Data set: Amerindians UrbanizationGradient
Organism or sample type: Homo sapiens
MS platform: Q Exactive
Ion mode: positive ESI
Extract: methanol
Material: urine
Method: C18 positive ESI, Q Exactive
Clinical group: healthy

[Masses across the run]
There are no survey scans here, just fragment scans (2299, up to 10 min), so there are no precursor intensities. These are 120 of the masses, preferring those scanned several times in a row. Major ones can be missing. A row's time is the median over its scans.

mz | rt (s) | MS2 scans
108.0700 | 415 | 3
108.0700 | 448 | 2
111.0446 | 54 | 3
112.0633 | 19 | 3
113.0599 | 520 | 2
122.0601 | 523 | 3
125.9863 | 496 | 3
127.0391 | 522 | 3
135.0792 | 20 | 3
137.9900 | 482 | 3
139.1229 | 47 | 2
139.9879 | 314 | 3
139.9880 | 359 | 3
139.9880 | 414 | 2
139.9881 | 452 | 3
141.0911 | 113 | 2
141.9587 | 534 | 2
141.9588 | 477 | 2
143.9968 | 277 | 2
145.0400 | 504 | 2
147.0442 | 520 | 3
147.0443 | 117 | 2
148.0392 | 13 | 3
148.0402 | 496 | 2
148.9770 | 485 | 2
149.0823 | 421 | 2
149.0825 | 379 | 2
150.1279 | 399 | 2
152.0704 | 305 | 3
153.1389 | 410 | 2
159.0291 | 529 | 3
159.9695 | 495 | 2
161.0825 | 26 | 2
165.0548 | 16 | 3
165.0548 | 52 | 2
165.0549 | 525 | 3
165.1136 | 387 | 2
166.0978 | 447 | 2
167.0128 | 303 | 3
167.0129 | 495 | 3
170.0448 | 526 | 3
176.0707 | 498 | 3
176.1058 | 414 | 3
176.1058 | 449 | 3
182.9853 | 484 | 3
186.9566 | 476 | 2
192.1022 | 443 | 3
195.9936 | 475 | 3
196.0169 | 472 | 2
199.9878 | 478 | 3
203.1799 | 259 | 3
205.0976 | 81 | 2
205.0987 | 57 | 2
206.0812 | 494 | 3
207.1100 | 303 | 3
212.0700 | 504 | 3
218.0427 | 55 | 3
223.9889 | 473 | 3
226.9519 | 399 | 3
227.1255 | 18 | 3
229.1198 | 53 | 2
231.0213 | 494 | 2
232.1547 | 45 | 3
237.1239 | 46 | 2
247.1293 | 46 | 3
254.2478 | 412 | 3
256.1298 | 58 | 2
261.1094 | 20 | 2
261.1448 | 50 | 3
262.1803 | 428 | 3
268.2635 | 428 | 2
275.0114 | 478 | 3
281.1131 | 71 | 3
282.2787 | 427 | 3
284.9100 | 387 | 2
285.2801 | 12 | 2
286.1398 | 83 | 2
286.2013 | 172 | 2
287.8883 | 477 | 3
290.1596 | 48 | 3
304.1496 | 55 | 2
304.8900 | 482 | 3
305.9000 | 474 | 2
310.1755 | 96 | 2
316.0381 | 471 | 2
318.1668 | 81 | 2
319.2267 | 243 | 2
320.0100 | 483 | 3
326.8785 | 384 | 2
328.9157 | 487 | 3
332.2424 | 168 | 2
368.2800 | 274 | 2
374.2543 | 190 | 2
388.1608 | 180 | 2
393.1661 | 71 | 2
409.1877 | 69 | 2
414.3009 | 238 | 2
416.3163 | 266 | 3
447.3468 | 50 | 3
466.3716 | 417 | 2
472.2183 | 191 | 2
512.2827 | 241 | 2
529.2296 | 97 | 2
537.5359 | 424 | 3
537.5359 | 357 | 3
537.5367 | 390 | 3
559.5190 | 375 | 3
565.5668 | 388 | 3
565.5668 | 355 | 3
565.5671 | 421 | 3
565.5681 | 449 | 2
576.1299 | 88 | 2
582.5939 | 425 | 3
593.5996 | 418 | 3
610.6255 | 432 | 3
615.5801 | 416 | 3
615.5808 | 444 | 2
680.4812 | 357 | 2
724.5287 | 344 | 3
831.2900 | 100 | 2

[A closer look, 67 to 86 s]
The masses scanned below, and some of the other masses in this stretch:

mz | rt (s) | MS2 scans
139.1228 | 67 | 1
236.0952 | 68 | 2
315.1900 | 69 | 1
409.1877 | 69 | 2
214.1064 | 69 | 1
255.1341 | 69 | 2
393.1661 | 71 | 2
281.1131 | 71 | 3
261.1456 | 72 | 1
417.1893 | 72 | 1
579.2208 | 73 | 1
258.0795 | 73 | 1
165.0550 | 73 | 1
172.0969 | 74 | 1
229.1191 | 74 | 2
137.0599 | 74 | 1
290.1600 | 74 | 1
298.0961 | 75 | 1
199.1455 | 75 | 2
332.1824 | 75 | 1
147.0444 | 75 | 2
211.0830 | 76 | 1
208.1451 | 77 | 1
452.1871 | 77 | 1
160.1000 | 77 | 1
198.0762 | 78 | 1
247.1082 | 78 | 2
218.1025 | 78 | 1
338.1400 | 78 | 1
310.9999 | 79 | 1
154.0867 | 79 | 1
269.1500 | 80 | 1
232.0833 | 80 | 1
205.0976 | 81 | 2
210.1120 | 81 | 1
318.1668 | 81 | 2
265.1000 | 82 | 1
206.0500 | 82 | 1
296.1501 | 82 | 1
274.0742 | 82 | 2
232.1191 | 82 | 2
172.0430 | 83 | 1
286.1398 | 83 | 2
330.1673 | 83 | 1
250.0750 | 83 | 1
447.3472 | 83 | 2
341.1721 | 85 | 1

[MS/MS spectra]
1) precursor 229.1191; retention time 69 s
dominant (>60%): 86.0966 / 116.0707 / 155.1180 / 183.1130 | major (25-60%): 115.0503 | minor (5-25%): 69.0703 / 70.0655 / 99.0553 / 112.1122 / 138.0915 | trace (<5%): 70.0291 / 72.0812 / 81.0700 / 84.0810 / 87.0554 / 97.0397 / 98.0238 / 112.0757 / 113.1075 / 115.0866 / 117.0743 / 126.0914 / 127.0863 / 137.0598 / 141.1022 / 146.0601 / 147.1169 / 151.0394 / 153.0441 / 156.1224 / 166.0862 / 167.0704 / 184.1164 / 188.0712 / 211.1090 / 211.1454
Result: Ion formula C10H17N2O4+; adduct and structure open. (p = 1.00).
Peaks:
- 69.0703 C5H9+ (loss of C5H8N2O4)
- 70.0291 C3H4NO+ (loss of C7H13NO3)
- 70.0655 C4H8N+ (loss of C6H9NO4)
- 86.0966 C5H12N+ (loss of C5H5NO4)
- 87.0554 C3H7N2O+ (loss of C7H10O3)
- 99.0553 C4H7N2O+ (loss of C6H10O3)
- 112.1122 C7H14N+ (loss of C3H3NO4)
- 113.1075 C6H13N2+ (loss of C4H4O4)
- 115.0503 C4H7N2O2+ (loss of C6H10O2)
- 116.0707 C5H10NO2+ (loss of C5H7NO2)
- 138.0915 C8H12NO+ (loss of C2H5NO3)
- 155.1180 C8H15N2O+ (loss of C2H2O3)
- 183.1130 C9H15N2O2+ (loss of CH2O2)

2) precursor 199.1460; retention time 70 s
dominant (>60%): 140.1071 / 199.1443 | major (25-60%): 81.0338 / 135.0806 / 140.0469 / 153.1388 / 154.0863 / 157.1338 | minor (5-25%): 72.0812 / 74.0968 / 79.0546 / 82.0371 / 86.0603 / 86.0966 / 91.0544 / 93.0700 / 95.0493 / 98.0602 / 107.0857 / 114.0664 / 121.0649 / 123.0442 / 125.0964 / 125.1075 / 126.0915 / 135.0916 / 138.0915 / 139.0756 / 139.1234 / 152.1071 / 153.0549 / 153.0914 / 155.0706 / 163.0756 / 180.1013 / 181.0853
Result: Small ions: 153.1388 C9H17N2+, 139.1234 C8H15N2+, 125.1075 C7H13N2+, 107.0857 C8H11+, 93.0700 C7H9+, 91.0544 C7H7+, 86.0966 C5H12N+, 86.0603 C4H8NO+, 81.0338 C5H5O+, 79.0546 C6H7+, 74.0968 C4H12N+, 72.0812 C4H10N+.

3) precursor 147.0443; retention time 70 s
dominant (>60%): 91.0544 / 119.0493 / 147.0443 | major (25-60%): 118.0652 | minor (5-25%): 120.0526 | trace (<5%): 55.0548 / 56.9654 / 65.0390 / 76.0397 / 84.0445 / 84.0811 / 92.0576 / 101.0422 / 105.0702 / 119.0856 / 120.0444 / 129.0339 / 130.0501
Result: Ion formula C9H7O2+; adduct and structure open. (p = 1.00).
Peaks:
- 91.0544 C7H7+ (loss of C2O2)
- 119.0493 C8H7O+ (loss of CO)
- 147.0443 C9H7O2+ precursor

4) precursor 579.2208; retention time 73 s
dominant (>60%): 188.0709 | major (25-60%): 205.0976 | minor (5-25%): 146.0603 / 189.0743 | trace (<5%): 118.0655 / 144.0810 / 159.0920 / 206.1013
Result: Best ion formula, uncertain: C27H35N2O12+. (p = 0.57).
Peaks:
- 146.0603 C9H8NO+
- 188.0709 C11H10NO2+
- 205.0976 C11H13N2O2+

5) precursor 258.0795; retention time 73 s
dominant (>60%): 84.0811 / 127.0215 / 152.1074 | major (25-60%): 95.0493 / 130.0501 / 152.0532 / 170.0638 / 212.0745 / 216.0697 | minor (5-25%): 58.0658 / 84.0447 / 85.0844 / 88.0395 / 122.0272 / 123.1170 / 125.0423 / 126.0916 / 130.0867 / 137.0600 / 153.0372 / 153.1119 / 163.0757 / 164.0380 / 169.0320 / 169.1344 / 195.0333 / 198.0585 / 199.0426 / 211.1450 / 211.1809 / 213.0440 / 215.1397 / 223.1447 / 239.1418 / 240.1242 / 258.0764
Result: C11H16NO4S+; most likely C11H15NO4S as [M+H]+. No structure assigned. (p = 0.96).
Structure candidates for C11H15NO4S [M+H]+, most likely first:
- CC(=O)NC(CSCC1CC=CC1=O)C(=O)O (0.08)
- CC(=O)NC(CSCCc1ccco1)C(=O)O (in silico) (0.05)
- CC(=O)NC(CSC1CCC=CC1=O)C(=O)O (in silico) (0.05)
- not listed (0.82)
Peaks:
- 58.0658 C3H8N+
- 84.0447 C4H6NO+ (loss of C7H10O3S)
- 84.0811 C5H10N+ (loss of C6H6O4S)
- 88.0395 C3H6NO2+ (loss of C8H10O2S)
- 95.0493 C6H7O+ (loss of C5H9NO3S)
- 122.0272 C3H8NO2S+ (loss of C8H8O2)
- 123.1170 C9H15+ (loss of C2HNO4S)
- 125.0423 C7H9S+ (loss of C4H7NO4)
- 126.0916 C7H12NO+ (loss of C4H4O3S)
- 127.0215 C6H7OS+ (loss of C5H9NO3)
- 130.0501 C5H8NO3+ (loss of C6H8OS)
- 130.0867 C6H12NO2+ (loss of C5H4O2S)
- 137.0600 C8H9O2+ (loss of C3H7NO2S)
- 152.0532 C8H10NS+ (loss of C3H6O4)
- 152.1074 C9H14NO+ (loss of C2H2O3S)
- 153.0372 C8H9OS+ (loss of C3H7NO3)
- 163.0757 C10H11O2+ (loss of CH5NO2S)
- 164.0380 C5H10NO3S+ (loss of C6H6O)
- 169.0320 C8H9O2S+ (loss of C3H7NO2)
- 170.0638 C8H12NOS+ (loss of C3H4O3)
- 198.0585 C9H12NO2S+ (loss of C2H4O2)
- 199.0426 C9H11O3S+ (loss of C2H5NO)
- 212.0745 C10H14NO2S+ (loss of CH2O2)
- 216.0697 C9H14NO3S+ (loss of C2H2O)

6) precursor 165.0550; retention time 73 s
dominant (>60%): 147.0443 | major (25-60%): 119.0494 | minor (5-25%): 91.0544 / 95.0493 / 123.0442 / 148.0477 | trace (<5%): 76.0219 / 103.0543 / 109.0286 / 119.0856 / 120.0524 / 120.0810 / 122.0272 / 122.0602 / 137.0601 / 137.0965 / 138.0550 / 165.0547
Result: [M+H]+ of p-coumaric acid (C9H8O3); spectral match. c1cc(O)ccc1C=CC(=O)O Ambiguous: 3-hydroxycinnamic acid (O=C(O)C=Cc1cccc(O)c1) fits too.
Peaks:
- 91.0544 C7H7+ (loss of C2H2O3)
- 95.0493 C6H7O+ (loss of C3H2O2)
- 119.0494 C8H7O+ (loss of CH2O2)
- 123.0442 C7H7O2+ (loss of C2H2O)
- 147.0443 C9H7O2+ (loss of H2O)
- 165.0547 C9H9O3+ precursor

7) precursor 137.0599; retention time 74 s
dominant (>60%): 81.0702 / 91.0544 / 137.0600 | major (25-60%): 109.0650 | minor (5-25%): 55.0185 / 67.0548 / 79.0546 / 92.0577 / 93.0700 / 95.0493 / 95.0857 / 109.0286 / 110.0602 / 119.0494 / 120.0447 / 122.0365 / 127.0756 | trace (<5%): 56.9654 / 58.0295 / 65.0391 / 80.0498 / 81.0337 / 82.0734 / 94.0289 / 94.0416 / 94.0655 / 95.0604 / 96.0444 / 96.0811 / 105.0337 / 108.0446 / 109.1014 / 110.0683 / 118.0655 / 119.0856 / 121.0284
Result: Ion formula C8H9O2+; adduct and structure open. (p = 1.00).
Peaks:
- 55.0185 C3H3O+ (loss of C5H6O)
- 67.0548 C5H7+ (loss of C3H2O2)
- 79.0546 C6H7+ (loss of C2H2O2)
- 81.0702 C6H9+ (loss of C2O2)
- 91.0544 C7H7+ (loss of CH2O2)
- 93.0700 C7H9+ (loss of CO2)
- 95.0493 C6H7O+ (loss of C2H2O)
- 105.0337 C7H5O+ (loss of CH4O)
- 109.0286 C6H5O2+ (loss of C2H4)
- 109.0650 C7H9O+ (loss of CO)
- 119.0494 C8H7O+ (loss of H2O)
- 121.0284 C7H5O2+ (loss of CH4)
- 122.0365 C7H6O2+•
- 137.0600 C8H9O2+ precursor

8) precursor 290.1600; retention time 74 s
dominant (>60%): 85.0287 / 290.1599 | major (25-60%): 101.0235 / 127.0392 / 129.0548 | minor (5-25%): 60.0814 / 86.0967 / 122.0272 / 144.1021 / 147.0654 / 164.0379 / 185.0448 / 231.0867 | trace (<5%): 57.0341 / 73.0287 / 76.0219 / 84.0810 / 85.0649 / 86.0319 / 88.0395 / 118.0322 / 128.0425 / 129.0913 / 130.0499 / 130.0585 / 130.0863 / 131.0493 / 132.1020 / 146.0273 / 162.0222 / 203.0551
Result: [M+H]+ of CAR 6:1;O2, C13H23NO6 (rule-based lipid annotation). Only the carbons, unsaturation and extra oxygens of the chain are known.
Peaks:
- 60.0814 C3H10N+
- 85.0287 C4H5O2+
- 86.0967 C5H12N+
- 101.0235 C4H5O3+ (loss of C9H19NO3)
- 127.0392 C6H7O3+ (loss of C7H17NO3)
- 129.0548 C6H9O3+ (loss of C7H15NO3)
- 144.1021 C7H14NO2+ (loss of C6H10O4)
- 147.0654 C6H11O4+ (loss of C7H13NO2)
- 231.0867 C10H15O6+ (loss of C3H9N)
- 290.1599 C13H24NO6+ precursor

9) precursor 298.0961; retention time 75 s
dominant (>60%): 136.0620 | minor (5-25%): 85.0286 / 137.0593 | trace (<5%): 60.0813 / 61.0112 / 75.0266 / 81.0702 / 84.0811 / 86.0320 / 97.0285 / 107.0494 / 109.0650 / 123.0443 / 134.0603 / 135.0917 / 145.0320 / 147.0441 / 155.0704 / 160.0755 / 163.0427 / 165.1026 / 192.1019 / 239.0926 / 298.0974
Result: Level 3: C11H15N5O3S | [M+H]+ | 5'-methylthioadenosine or isomer | c1nc2c(N)ncnc2n1C1OC(CSC)C(O)C1O.
Peaks:
- 61.0112 C2H5S+
- 75.0266 C3H7S+
- 97.0285 C5H5O2+
- 136.0620 C5H6N5+ (loss of C6H10O3S)
- 145.0320 C6H9O2S+ (loss of C5H7N5O)
- 163.0427 C6H11O3S+ (loss of C5H5N5)
- 298.0974 C11H16N5O3S+ precursor

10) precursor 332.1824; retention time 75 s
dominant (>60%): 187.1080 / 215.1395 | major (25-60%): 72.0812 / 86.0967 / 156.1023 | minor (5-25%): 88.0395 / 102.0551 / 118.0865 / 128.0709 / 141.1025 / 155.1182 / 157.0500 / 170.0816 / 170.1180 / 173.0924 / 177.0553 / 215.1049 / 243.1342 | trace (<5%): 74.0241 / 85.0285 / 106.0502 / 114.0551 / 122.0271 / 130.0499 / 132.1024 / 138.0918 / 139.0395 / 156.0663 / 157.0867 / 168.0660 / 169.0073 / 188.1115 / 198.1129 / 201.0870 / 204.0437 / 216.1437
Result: C14H26N3O6+; most likely C14H25N3O6 as [M+H]+. No structure assigned. (p = 0.90).
Peaks:
- 72.0812 C4H10N+
- 86.0967 C5H12N+
- 88.0395 C3H6NO2+
- 102.0551 C4H8NO2+
- 118.0865 C5H12NO2+
- 128.0709 C6H10NO2+
- 141.1025 C7H13N2O+ (loss of C7H13NO5)
- 155.1182 C8H15N2O+ (loss of C6H11NO5)
- 156.1023 C8H14NO2+ (loss of C6H12N2O4)
- 157.0500 C7H9O4+ (loss of C7H17N3O2)
- 170.0816 C8H12NO3+ (loss of C6H14N2O3)
- 170.1180 C9H16NO2+ (loss of C5H10N2O4)
- 173.0924 C7H13N2O3+ (loss of C7H13NO3)
- 177.0553 C10H9O3+
- 187.1080 C8H15N2O3+ (loss of C6H11NO3)
- 215.1049 C12H13N3O+•
- 215.1395 C10H19N2O3+ (loss of C4H7NO3)
- 243.1342 C11H19N2O4+ (loss of C3H7NO2)

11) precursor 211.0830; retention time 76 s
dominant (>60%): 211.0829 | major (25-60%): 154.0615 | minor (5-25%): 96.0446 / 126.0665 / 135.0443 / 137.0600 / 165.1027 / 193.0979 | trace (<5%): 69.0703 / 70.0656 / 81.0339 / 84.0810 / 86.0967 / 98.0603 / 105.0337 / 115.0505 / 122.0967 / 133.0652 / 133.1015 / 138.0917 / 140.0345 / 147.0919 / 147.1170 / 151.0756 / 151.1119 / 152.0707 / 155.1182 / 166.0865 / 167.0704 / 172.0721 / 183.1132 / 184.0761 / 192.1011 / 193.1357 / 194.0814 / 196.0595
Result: C8H11N4O3+; most likely C8H10N4O3 as [M+H]+. No structure assigned. A better scan would help confirm this. (p = 0.93).
Structure candidates for C8H10N4O3 [M+H]+, most likely first:
- 1,3,7-trimethyluric acid, Cn1c(=O)c2c(nc(O)n2C)n(C)c1=O (0.09)
- 1,7,9-trimethyl-3H-purine-2,6,8-trione, Cn1c(=O)[nH]c2c(c1=O)n(C)c(=O)n2C (0.06)
- 1,3,9-trimethyluric acid, Cn1c(=O)c2[nH]c(=O)n(C)c2n(C)c1=O (0.04)
- not listed (0.81)
Peaks:
- 69.0703 C5H9+ (loss of C3H2N4O3)
- 70.0656 C4H8N+ (loss of C4H3N3O3)
- 81.0339 C5H5O+ (loss of C3H6N4O2)
- 84.0810 C5H10N+ (loss of C3HN3O3)
- 96.0446 C5H6NO+ (loss of C3H5N3O2)
- 98.0603 C5H8NO+ (loss of C3H3N3O2)
- 115.0505 C4H7N2O2+ (loss of C4H4N2O)
- 126.0665 C5H8N3O+ (loss of C3H3NO2)
- 140.0345 C6H6NO3+ (loss of C2H5N3)
- 154.0615 C6H8N3O2+ (loss of C2H3NO)
- 172.0721 C6H10N3O3+ (loss of C2HN)
- 211.0829 C8H11N4O3+ precursor

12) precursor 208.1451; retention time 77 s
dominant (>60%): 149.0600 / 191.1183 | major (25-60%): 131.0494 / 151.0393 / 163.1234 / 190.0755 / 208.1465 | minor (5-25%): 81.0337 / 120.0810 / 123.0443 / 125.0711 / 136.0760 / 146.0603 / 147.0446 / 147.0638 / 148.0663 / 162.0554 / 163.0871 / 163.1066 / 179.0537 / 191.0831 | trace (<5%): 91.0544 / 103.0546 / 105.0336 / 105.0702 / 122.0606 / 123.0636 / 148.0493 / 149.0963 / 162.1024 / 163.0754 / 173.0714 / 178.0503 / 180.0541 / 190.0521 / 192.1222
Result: Best ion formula, uncertain: C11H18N3O+. A better scan would help confirm this.

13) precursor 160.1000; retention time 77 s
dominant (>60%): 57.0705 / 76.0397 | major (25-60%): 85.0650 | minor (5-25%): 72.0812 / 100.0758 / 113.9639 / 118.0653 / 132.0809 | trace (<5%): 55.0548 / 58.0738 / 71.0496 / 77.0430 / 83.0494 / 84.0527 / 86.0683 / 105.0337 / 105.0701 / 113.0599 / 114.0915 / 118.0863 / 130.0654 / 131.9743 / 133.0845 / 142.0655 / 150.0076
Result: Small ions: 132.0809 C9H10N+, 118.0653 C8H8N+.

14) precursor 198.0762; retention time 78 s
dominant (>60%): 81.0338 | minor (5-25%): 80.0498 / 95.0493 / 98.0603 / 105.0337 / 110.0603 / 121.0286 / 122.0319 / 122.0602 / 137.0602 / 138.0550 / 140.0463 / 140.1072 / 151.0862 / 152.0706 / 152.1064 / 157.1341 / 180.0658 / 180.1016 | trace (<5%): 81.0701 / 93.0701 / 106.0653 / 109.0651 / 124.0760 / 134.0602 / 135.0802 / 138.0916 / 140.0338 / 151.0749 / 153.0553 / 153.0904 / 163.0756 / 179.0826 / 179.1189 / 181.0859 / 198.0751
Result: C9H12NO4+; most likely C9H11NO4 as [M+H]+. No structure assigned. (p = 0.87).
Peaks:
- 80.0498 C5H6N+ (loss of C4H6O4)
- 81.0338 C5H5O+ (loss of C4H7NO3)
- 93.0701 C7H9+ (loss of C2H3NO4)
- 95.0493 C6H7O+ (loss of C3H5NO3)
- 98.0603 C5H8NO+ (loss of C4H4O3)
- 105.0337 C7H5O+ (loss of C2H7NO3)
- 106.0653 C7H8N+ (loss of C2H4O4)
- 109.0651 C7H9O+ (loss of C2H3NO3)
- 110.0603 C6H8NO+ (loss of C3H4O3)
- 121.0286 C7H5O2+ (loss of C2H7NO2)
- 122.0602 C7H8NO+ (loss of C2H4O3)
- 137.0602 C8H9O2+ (loss of CH3NO2)
- 138.0550 C7H8NO2+ (loss of C2H4O2)
- 140.0338 C6H6NO3+ (loss of C3H6O)
- 152.0706 C8H10NO2+ (loss of CH2O2)
- 180.0658 C9H10NO3+ (loss of H2O)
- 198.0751 C9H12NO4+ precursor

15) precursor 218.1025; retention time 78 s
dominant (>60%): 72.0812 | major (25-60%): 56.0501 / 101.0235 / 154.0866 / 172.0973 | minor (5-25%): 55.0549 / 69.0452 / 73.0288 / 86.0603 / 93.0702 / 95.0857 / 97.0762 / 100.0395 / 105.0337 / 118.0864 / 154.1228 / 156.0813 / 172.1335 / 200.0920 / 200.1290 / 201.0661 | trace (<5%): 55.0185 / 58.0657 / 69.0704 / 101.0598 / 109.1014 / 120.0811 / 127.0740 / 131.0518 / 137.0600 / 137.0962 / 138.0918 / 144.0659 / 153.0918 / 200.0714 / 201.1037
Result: [M+H]+ of C9H15NO5; best candidate, uncertain: 2-(3-carboxypropanoylamino)-3-methylbutanoic acid, CC(C)C(NC(=O)CCC(=O)O)C(=O)O. (p = 0.66).
Structure candidates for C9H15NO5 [M+H]+, most likely first:
- 2-(3-carboxypropanoylamino)-3-methylbutanoic acid, CC(C)C(NC(=O)CCC(=O)O)C(=O)O (0.66)
- N-(3-carboxypropanoyl)-norvaline, CCCC(NC(=O)CCC(=O)O)C(=O)O (0.04)
- not listed (0.30)
Peaks:
- 55.0185 C3H3O+ (loss of C6H13NO4)
- 55.0549 C4H7+ (loss of C5H9NO5)
- 56.0501 C3H6N+ (loss of C6H10O5)
- 58.0657 C3H8N+ (loss of C6H8O5)
- 69.0704 C5H9+ (loss of C4H7NO5)
- 72.0812 C4H10N+ (loss of C5H6O5)
- 73.0288 C3H5O2+ (loss of C6H11NO3)
- 86.0603 C4H8NO+ (loss of C5H8O4)
- 93.0702 C7H9+ (loss of C2H7NO5)
- 95.0857 C7H11+ (loss of C2H5NO5)
- 100.0395 C4H6NO2+ (loss of C5H10O3)
- 101.0235 C4H5O3+ (loss of C5H11NO2)
- 105.0337 C7H5O+
- 118.0864 C5H12NO2+ (loss of C4H4O3)
- 120.0811 C8H10N+
- 154.0866 C8H12NO2+ (loss of CH2O2 + H2O)
- 172.0973 C8H14NO3+ (loss of CH2O2)
- 200.0920 C9H14NO4+ (loss of H2O)

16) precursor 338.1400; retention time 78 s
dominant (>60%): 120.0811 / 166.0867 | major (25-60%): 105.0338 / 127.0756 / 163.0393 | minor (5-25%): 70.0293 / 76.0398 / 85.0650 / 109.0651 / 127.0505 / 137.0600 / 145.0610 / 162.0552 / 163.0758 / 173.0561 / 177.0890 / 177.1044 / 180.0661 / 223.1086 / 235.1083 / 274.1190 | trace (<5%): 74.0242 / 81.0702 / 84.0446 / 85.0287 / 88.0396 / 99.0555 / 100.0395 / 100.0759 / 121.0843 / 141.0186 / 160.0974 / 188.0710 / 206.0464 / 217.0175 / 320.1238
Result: Small ions: 145.0610 C5H9N2O3+, 127.0505 C5H7N2O2+, 120.0811 C8H10N+, 109.0651 C7H9O+, 85.0650 C5H9O+, 76.0398 C2H6NO2+, 70.0293 C3H4NO+.

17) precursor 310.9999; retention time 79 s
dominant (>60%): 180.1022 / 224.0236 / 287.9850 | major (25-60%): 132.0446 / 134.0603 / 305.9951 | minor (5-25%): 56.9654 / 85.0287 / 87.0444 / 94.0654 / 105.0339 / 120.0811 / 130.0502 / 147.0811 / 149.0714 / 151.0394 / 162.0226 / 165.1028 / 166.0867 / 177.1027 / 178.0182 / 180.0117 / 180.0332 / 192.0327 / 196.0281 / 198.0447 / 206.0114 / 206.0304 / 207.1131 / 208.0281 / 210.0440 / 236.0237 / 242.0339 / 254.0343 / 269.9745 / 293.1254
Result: Probably not a sample metabolite as such: calcium adduct ion, CaC10H11N2O5S+. (p = 0.53)

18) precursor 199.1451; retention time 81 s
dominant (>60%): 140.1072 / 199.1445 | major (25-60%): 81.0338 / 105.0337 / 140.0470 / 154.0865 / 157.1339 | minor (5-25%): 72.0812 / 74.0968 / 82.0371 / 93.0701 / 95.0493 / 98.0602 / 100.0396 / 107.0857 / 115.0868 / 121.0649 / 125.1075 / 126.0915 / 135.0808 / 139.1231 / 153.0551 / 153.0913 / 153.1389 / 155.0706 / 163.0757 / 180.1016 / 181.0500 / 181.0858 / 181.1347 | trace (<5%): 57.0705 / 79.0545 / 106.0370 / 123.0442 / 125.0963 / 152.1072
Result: C10H19N2O2+; most likely C10H18N2O2 as [M+H]+. No structure assigned. (p = 0.81).
Peaks:
- 57.0705 C4H9+ (loss of C6H10N2O2)
- 72.0812 C4H10N+ (loss of C6H9NO2)
- 74.0968 C4H12N+ (loss of C6H7NO2)
- 79.0545 C6H7+ (loss of C4H12N2O2)
- 81.0338 C5H5O+ (loss of C5H14N2O)
- 93.0701 C7H9+ (loss of C3H10N2O2)
- 95.0493 C6H7O+ (loss of C4H12N2O)
- 98.0602 C5H8NO+ (loss of C5H11NO)
- 100.0396 C4H6NO2+ (loss of C6H13N)
- 105.0337 C7H5O+
- 107.0857 C8H11+ (loss of C2H8N2O2)
- 115.0868 C5H11N2O+ (loss of C5H8O)
- 121.0649 C8H9O+
- 125.0963 C8H13O+ (loss of C2H6N2O)
- 125.1075 C7H13N2+ (loss of C3H6O2)
- 126.0915 C7H12NO+ (loss of C3H7NO)
- 135.0808 C9H11O+
- 139.1231 C8H15N2+ (loss of C2H4O2)
- 140.1072 C8H14NO+ (loss of C2H5NO)
- 152.1072 C9H14NO+ (loss of CH5NO)
- 153.0913 C9H13O2+ (loss of CH6N2)
- 153.1389 C9H17N2+ (loss of CH2O2)
- 154.0865 C8H12NO2+ (loss of C2H7N)
- 157.1339 C8H17N2O+ (loss of C2H2O)
- 181.1347 C10H17N2O+ (loss of H2O)
- 199.1445 C10H19N2O2+ precursor

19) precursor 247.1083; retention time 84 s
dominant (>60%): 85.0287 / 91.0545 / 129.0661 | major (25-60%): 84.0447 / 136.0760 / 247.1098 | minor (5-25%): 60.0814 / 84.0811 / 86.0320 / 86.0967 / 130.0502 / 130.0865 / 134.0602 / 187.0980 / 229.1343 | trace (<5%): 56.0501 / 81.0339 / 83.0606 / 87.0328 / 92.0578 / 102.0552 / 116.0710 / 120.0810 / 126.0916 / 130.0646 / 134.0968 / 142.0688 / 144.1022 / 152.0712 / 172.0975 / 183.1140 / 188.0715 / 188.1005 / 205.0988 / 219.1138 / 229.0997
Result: Ion formula C13H15N2O3+; adduct and structure open. (p = 0.96).
Peaks:
- 56.0501 C3H6N+ (loss of C10H9NO3)
- 60.0814 C3H10N+ (loss of C10H5NO3)
- 84.0447 C4H6NO+ (loss of C9H9NO2)
- 84.0811 C5H10N+ (loss of C8H5NO3)
- 85.0287 C4H5O2+ (loss of C9H10N2O)
- 91.0545 C7H7+ (loss of C6H8N2O3)
- 129.0661 C5H9N2O2+ (loss of C8H6O)
- 130.0502 C5H8NO3+ (loss of C8H7N)
- 134.0602 C8H8NO+ (loss of C5H7NO2)
- 136.0760 C8H10NO+ (loss of C5H5NO2)
- 247.1098 C13H15N2O3+ precursor

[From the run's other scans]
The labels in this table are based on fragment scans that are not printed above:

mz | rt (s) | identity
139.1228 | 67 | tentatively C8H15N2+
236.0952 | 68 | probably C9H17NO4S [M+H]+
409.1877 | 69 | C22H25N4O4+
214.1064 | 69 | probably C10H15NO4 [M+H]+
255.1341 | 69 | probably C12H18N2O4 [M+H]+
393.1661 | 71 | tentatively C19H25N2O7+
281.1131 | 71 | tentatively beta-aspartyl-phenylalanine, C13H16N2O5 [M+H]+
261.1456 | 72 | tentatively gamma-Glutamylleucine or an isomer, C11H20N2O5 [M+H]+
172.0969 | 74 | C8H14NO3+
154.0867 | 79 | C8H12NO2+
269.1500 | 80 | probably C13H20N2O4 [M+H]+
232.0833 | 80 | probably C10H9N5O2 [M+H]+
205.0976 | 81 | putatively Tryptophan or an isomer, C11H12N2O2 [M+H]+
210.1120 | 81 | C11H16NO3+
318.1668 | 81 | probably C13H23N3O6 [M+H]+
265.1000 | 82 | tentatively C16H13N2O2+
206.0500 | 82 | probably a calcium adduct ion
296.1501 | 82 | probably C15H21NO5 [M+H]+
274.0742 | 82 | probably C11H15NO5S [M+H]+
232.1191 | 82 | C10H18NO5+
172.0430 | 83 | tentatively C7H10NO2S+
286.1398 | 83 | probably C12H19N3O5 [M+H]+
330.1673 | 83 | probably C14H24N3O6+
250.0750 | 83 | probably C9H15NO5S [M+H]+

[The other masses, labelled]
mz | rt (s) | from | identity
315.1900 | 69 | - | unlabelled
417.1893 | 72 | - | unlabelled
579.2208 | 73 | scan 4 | tentatively C27H35N2O12+
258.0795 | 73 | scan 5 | probably C11H15NO4S [M+H]+
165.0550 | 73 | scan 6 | putatively p-coumaric acid or an isomer, C9H8O3 [M+H]+
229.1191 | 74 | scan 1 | C10H17N2O4+
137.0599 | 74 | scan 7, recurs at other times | C8H9O2+ (perhaps background, or a peak's tail)
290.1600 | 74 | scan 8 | CAR 6:1;O2, C13H23NO6 [M+H]+
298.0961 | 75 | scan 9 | tentatively 5'-methylthioadenosine or an isomer, C11H15N5O3S [M+H]+
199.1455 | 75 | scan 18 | probably C10H18N2O2 [M+H]+
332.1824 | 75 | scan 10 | probably C14H25N3O6 [M+H]+
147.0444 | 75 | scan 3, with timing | probably [M+H-H2O]+ of the molecule that gives 165.0550 (putatively p-coumaric acid or an isomer)
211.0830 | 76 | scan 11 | probably C8H10N4O3 [M+H]+
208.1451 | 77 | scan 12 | tentatively C11H18N3O+
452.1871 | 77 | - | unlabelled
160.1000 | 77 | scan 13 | unlabelled
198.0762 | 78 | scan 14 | probably C9H11NO4 [M+H]+
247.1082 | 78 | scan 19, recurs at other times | C13H15N2O3+ (perhaps background, or a peak's tail)
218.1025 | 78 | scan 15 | tentatively 2-(3-carboxypropanoylamino)-3-methylbutanoic acid, C9H15NO5 [M+H]+
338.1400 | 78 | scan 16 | unlabelled
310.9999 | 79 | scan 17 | probably a calcium adduct ion
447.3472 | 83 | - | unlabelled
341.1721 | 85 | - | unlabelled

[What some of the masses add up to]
- At 73 s, 2 masses probably come from one molecule, putatively p-coumaric acid or an isomer (C9H8O3): 165.0550 [M+H]+ and 147.0444 [M+H-H2O]+.